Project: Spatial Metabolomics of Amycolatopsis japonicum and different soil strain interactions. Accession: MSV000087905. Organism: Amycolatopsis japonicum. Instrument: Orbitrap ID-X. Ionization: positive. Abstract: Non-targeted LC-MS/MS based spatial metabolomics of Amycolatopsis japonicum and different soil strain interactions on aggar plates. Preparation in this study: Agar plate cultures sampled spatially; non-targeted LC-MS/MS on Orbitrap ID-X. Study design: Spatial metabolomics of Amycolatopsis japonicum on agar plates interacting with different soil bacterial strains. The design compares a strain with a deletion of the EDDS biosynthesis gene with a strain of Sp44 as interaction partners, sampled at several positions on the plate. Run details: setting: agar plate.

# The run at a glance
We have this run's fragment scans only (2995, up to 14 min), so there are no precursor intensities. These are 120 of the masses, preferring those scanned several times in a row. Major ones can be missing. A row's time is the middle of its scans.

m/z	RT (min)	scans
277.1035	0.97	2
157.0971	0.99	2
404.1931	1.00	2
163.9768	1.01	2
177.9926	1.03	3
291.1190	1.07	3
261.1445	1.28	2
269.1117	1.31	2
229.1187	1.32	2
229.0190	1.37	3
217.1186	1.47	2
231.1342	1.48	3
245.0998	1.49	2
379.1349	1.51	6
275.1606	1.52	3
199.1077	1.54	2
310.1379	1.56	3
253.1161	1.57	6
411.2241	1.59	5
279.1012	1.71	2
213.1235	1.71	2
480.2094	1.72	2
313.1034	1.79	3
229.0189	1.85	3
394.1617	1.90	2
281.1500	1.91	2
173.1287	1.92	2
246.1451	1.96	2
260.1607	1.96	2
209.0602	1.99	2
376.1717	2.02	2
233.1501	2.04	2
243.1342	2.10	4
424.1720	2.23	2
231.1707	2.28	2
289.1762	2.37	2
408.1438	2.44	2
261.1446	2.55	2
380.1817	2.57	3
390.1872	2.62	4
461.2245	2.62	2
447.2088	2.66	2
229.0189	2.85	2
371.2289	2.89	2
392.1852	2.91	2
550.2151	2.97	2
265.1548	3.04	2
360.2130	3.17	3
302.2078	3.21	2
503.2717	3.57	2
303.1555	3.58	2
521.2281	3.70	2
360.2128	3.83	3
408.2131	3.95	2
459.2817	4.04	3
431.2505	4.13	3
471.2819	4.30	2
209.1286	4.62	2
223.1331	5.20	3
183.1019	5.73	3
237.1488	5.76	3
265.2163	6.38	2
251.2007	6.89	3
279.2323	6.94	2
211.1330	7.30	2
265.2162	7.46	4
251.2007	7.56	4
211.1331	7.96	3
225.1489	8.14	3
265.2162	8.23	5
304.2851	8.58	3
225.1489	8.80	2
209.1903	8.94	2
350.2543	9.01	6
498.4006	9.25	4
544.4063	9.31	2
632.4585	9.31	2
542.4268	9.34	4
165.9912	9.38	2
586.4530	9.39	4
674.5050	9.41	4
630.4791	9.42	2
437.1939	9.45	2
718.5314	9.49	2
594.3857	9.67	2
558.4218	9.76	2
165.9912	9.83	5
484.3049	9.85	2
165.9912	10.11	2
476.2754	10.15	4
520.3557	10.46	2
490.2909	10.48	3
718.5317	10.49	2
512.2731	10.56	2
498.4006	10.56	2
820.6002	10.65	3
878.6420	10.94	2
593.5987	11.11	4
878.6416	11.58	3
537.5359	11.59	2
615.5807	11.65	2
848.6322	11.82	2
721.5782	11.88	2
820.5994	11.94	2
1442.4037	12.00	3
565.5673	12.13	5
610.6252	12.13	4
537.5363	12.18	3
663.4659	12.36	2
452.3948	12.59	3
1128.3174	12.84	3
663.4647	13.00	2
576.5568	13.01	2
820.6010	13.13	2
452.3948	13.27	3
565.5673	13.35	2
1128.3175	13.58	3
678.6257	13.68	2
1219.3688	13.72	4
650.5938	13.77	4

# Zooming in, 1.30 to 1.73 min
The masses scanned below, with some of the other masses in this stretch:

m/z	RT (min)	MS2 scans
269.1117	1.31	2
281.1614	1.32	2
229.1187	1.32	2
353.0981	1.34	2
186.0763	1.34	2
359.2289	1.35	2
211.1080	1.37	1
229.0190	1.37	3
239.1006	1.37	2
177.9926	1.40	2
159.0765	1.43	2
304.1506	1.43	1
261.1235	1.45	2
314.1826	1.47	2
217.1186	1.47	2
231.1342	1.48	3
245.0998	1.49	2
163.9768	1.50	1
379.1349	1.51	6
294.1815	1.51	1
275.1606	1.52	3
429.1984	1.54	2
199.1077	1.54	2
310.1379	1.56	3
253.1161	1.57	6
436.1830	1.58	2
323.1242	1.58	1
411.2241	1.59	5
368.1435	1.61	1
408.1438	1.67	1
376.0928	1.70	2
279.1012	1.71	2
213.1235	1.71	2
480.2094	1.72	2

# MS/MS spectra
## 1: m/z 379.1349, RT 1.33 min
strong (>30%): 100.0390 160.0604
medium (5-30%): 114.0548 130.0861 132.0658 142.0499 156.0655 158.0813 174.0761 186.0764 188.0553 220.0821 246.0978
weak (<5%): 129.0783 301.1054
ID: Likely formula C14H22N2O10 ([M+H]+, ion C14H23N2O10+).
Annotated peaks: 246.0978 C10H16NO6+; 220.0821 C8H14NO6+; 188.0553 C7H10NO5+; 186.0764 C8H12NO4+; 174.0761 C7H12NO4+; 160.0604 C6H10NO4+; 158.0813 C7H12NO3+; 156.0655 C7H10NO3+; 142.0499 C6H8NO3+; 132.0658 C5H10NO3+; 130.0861 C6H12NO2+; 114.0548 C5H8NO2+; 100.0390 C4H6NO2+

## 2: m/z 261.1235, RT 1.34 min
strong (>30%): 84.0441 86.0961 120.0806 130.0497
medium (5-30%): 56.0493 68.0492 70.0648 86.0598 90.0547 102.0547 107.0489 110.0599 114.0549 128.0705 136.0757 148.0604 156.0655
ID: Tentative composition C14H17N2O3+.
Possible structures for C14H16N2O3 [M+H]+ (probability): cyclo(tyrosyl-prolyl), O=C1NC(Cc2ccc(O)cc2)C(=O)N2CCCC12, p=0.14; cyclo(-L-Phe-D-6-Hyp), O=C1C(Cc2ccccc2)N=C(O)C2(O)CCCN12, p=0.09; cyclo(Phe-4-Hyp), O=C1C(Cc2ccccc2)N=C(O)C2CC(O)CN12, p=0.09; other, p=0.68
Annotated peaks: 156.0655 C7H10NO3+; 136.0757 C8H10NO+; 130.0497 C5H8NO3+; 128.0705 C6H10NO2+; 120.0806 C8H10N+; 114.0549 C5H8NO2+; 110.0599 C6H8NO+; 107.0489 C7H7O+; 102.0547 C4H8NO2+; 90.0547 C3H8NO2+; 86.0961 C5H12N+; 86.0598 C4H8NO+; 84.0441 C4H6NO+; 70.0648 C4H8N+; 68.0492 C4H6N+; 56.0493 C3H6N+

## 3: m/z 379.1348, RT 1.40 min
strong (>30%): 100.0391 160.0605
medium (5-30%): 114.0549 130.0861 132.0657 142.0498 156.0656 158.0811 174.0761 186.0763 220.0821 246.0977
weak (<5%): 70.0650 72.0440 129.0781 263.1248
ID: Likely formula C14H22N2O10 ([M+H]+, ion C14H23N2O10+).
Annotated peaks: 246.0977 C10H16NO6+; 220.0821 C8H14NO6+; 186.0763 C8H12NO4+; 174.0761 C7H12NO4+; 160.0605 C6H10NO4+; 158.0811 C7H12NO3+; 156.0656 C7H10NO3+; 142.0498 C6H8NO3+; 132.0657 C5H10NO3+; 130.0861 C6H12NO2+; 114.0549 C5H8NO2+; 100.0391 C4H6NO2+; 72.0440 C3H6NO+; 70.0650 C4H8N+

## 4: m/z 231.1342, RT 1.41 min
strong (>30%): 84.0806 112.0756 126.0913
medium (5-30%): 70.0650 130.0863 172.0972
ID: Likely formula C10H18N2O4 ([M+H]+, ion C10H19N2O4+).
Possible structures for C10H18N2O4 [M+H]+ (probability): N,N'-Diacetyl-lysine, CC(=O)NCCCCC(NC(C)=O)C(=O)O, p=0.43; other, p=0.57
Annotated peaks: 172.0972 C8H14NO3+ (loss of C2H5NO); 130.0863 C6H12NO2+; 126.0913 C7H12NO+; 112.0756 C6H10NO+; 84.0806 C5H10N+; 70.0650 C4H8N+

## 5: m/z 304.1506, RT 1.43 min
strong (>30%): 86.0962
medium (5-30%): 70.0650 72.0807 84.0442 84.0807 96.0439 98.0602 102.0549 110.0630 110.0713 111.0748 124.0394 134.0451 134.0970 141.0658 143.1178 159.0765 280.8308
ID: Likely formula C12H21N3O6 ([M+H]+, ion C12H22N3O6+).
Possible structures for C12H21N3O6 [M+H]+ (probability): Ile-Gly-Asp, CCC(C)C(N)C(=O)NCC(=O)NC(CC(=O)O)C(=O)O, p=0.14; Leu-Gly-Asp, CC(C)CC(N)C(=O)NCC(=O)NC(CC(=O)O)C(=O)O, p=0.07; CCC(C)C(N)C(=O)NC(CC(C(=O)O)C(=O)O)C(N)=O (in silico), p=0.04; Gly-Leu-Asp, CC(C)CC(NC(=O)CN)C(=O)NC(CC(=O)O)C(=O)O, p=0.04; other, p=0.71
Annotated peaks: 159.0765 C6H11N2O3+; 143.1178 C7H15N2O+; 141.0658 C6H9N2O2+; 134.0970 C9H12N+; 134.0451 C4H8NO4+; 124.0394 C6H6NO2+; 110.0713 C5H8N3+; 102.0549 C4H8NO2+; 98.0602 C5H8NO+; 96.0439 C5H6NO+; 86.0962 C5H12N+; 84.0807 C5H10N+; 84.0442 C4H6NO+; 72.0807 C4H10N+; 70.0650 C4H8N+

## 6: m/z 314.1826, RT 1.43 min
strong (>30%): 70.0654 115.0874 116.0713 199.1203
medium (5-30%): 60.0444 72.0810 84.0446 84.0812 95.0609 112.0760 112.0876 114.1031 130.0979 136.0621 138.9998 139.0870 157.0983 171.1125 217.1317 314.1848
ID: Likely formula C13H23N5O4 ([M+H]+, ion C13H24N5O4+).
Possible structures for C13H23N5O4 [M+H]+ (probability): CC(=O)NC(CCCNC(=N)N)C(=O)N1CCCC1C(=O)O (in silico), p=0.21; other, p=0.79
Annotated peaks: 314.1848 C13H24N5O4+ (precursor); 171.1125 C8H15N2O2+; 139.0870 C7H11N2O+; 136.0621 C5H6N5+; 130.0979 C5H12N3O+; 116.0713 C5H10NO2+; 115.0874 C5H11N2O+; 114.1031 C5H12N3+; 112.0876 C5H10N3+; 112.0760 C6H10NO+; 95.0609 C5H7N2+; 84.0812 C5H10N+; 84.0446 C4H6NO+; 72.0810 C4H10N+; 70.0654 C4H8N+; 60.0444 C2H6NO+

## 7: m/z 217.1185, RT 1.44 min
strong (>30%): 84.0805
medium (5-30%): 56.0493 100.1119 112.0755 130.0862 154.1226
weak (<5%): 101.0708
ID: Likely formula C9H16N2O4 ([M+H]+, ion C9H17N2O4+).
Possible structures for C9H16N2O4 [M+H]+ (probability): 2,5-Bis(acetylamino)pentanoic acid, CC(=O)NCCCC(NC(C)=O)C(=O)O, p=0.08; CCC(=O)NCCC(NC(C)=O)C(=O)O (in silico), p=0.03; other, p=0.89
Annotated peaks: 130.0862 C6H12NO2+ (loss of C3H5NO2); 112.0755 C6H10NO+; 101.0708 C4H9N2O+; 100.1119 C6H14N+; 84.0805 C5H10N+; 56.0493 C3H6N+

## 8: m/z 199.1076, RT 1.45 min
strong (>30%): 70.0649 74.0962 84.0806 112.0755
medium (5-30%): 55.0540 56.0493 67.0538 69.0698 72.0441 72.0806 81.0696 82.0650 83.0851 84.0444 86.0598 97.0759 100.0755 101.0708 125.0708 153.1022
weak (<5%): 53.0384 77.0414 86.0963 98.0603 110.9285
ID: Ion formula C9H15N2O3+; adduct and structure open.
Annotated peaks: 153.1022 C8H13N2O+ (loss of CH2O2); 125.0708 C6H9N2O+ (loss of C3H6O2); 112.0755 C6H10NO+ (loss of C3H5NO2); 101.0708 C4H9N2O+ (loss of C5H6O2); 100.0755 C5H10NO+ (loss of C4H5NO2); 98.0603 C5H8NO+; 97.0759 C5H9N2+; 86.0963 C5H12N+; 86.0598 C4H8NO+; 84.0806 C5H10N+; 84.0444 C4H6NO+; 83.0851 C6H11+; 82.0650 C5H8N+; 81.0696 C6H9+; 74.0962 C4H12N+; 72.0806 C4H10N+; 72.0441 C3H6NO+; 70.0649 C4H8N+; 69.0698 C5H9+; 67.0538 C5H7+; 56.0493 C3H6N+; 55.0540 C4H7+; 53.0384 C4H5+

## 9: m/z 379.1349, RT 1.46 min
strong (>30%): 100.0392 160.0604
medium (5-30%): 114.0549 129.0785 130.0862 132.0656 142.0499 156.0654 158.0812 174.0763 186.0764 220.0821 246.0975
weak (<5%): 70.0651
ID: Likely formula C14H22N2O10 ([M+H]+, ion C14H23N2O10+). Likely class: Carboxylic acids and derivatives.
Annotated peaks: 246.0975 C10H16NO6+; 220.0821 C8H14NO6+; 186.0764 C8H12NO4+; 174.0763 C7H12NO4+; 160.0604 C6H10NO4+; 158.0812 C7H12NO3+; 156.0654 C7H10NO3+; 142.0499 C6H8NO3+; 132.0656 C5H10NO3+; 130.0862 C6H12NO2+; 114.0549 C5H8NO2+; 100.0392 C4H6NO2+; 70.0651 C4H8N+

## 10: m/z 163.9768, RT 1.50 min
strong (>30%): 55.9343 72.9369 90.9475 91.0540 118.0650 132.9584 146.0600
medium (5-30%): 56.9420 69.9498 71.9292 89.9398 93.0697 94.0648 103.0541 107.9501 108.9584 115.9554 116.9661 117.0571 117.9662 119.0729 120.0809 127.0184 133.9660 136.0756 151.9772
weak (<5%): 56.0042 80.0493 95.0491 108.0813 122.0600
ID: Reads as inorganic or metal-containing ion.

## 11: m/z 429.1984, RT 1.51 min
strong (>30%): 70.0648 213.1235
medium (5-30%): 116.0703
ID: Likely formula C18H28N4O8 ([M+H]+, ion C18H29N4O8+).
Possible structures for C18H28N4O8 [M+H]+ (probability): CC(O)C(N)C(=O)NC(CC(=O)O)C(=O)N1CCCC1C(=O)N1CCCC1C(=O)O (in silico), p=0.15; CC(O)C(NC(=O)C(N)CC(=O)O)C(=O)N1CCCC1C(=O)N1CCCC1C(=O)O (in silico), p=0.04; other, p=0.81
Annotated peaks: 213.1235 C10H17N2O3+; 116.0703 C5H10NO2+; 70.0648 C4H8N+

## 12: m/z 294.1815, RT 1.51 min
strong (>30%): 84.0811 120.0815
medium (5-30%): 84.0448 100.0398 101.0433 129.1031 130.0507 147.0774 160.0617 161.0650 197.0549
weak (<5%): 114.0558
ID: Likely formula C15H23N3O3 ([M+H]+, ion C15H24N3O3+). This scan alone may not settle the call.
Possible structures for C15H23N3O3 [M+H]+ (probability): phenylalanyllysine, NCCCCC(NC(=O)C(N)Cc1ccccc1)C(=O)O, p=0.35; Lysylphenylalanine, NCCCCC(N)C(=O)NC(Cc1ccccc1)C(=O)O, p=0.22; NC(CCCCNC(=O)C(N)Cc1ccccc1)C(=O)O, p=0.03; other, p=0.40
Annotated peaks: 130.0507 C5H8NO3+; 129.1031 C6H13N2O+; 120.0815 C8H10N+; 114.0558 C5H8NO2+; 100.0398 C4H6NO2+; 84.0811 C5H10N+; 84.0448 C4H6NO+

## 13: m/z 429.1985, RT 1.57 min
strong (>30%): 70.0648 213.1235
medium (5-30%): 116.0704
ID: Likely formula C18H28N4O8 ([M+H]+, ion C18H29N4O8+).
Possible structures for C18H28N4O8 [M+H]+ (probability): CC(O)C(N)C(=O)NC(CC(=O)O)C(=O)N1CCCC1C(=O)N1CCCC1C(=O)O (in silico), p=0.15; CC(O)C(NC(=O)C(N)CC(=O)O)C(=O)N1CCCC1C(=O)N1CCCC1C(=O)O (in silico), p=0.04; other, p=0.81
Annotated peaks: 213.1235 C10H17N2O3+; 116.0704 C5H10NO2+; 70.0648 C4H8N+

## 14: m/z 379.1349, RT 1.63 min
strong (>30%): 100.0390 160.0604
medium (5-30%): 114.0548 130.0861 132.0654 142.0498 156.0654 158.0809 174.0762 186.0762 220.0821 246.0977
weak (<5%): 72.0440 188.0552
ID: Likely formula C14H22N2O10 ([M+H]+, ion C14H23N2O10+). Likely class: Carboxylic acids and derivatives.
Annotated peaks: 246.0977 C10H16NO6+; 220.0821 C8H14NO6+; 188.0552 C7H10NO5+; 186.0762 C8H12NO4+; 174.0762 C7H12NO4+; 160.0604 C6H10NO4+; 158.0809 C7H12NO3+; 156.0654 C7H10NO3+; 142.0498 C6H8NO3+; 132.0654 C5H10NO3+; 130.0861 C6H12NO2+; 114.0548 C5H8NO2+; 100.0390 C4H6NO2+; 72.0440 C3H6NO+

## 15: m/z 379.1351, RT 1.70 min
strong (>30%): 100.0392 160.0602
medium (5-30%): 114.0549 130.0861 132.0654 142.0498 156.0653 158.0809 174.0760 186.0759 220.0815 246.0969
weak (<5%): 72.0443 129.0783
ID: Likely formula C14H22N2O10 ([M+H]+, ion C14H23N2O10+). Likely class: Carboxylic acids and derivatives.
Annotated peaks: 246.0969 C10H16NO6+; 220.0815 C8H14NO6+; 186.0759 C8H12NO4+; 174.0760 C7H12NO4+; 160.0602 C6H10NO4+; 158.0809 C7H12NO3+; 156.0653 C7H10NO3+; 142.0498 C6H8NO3+; 132.0654 C5H10NO3+; 130.0861 C6H12NO2+; 114.0549 C5H8NO2+; 100.0392 C4H6NO2+; 72.0443 C3H6NO+

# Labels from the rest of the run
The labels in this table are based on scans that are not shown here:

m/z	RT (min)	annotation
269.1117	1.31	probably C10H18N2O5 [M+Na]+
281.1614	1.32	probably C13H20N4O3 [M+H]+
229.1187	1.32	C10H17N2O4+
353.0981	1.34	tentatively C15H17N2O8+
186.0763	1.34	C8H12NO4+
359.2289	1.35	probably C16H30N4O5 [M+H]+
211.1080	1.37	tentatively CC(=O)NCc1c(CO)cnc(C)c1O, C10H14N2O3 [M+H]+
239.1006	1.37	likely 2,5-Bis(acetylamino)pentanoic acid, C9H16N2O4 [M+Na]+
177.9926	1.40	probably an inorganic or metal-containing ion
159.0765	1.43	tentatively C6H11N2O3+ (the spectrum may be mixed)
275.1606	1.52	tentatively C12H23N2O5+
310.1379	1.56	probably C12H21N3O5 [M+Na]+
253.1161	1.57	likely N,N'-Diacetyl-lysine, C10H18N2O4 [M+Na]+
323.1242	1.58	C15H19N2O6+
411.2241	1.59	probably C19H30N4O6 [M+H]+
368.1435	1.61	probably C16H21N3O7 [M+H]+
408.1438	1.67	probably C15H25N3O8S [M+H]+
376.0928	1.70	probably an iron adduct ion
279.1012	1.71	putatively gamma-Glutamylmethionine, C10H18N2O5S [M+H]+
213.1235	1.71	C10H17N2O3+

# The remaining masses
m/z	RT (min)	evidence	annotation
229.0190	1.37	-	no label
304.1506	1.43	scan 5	probably C12H21N3O6 [M+H]+
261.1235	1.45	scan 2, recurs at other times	tentatively C14H17N2O3+ (perhaps background, or a peak's tail)
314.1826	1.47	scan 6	probably C13H23N5O4 [M+H]+
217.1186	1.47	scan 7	probably C9H16N2O4 [M+H]+
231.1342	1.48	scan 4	probably C10H18N2O4 [M+H]+
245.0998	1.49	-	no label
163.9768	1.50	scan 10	probably an inorganic or metal-containing ion
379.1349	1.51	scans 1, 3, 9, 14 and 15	probably C14H22N2O10 [M+H]+
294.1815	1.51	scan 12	probably C15H23N3O3 [M+H]+
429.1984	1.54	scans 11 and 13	probably C18H28N4O8 [M+H]+
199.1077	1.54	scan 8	C9H15N2O3+
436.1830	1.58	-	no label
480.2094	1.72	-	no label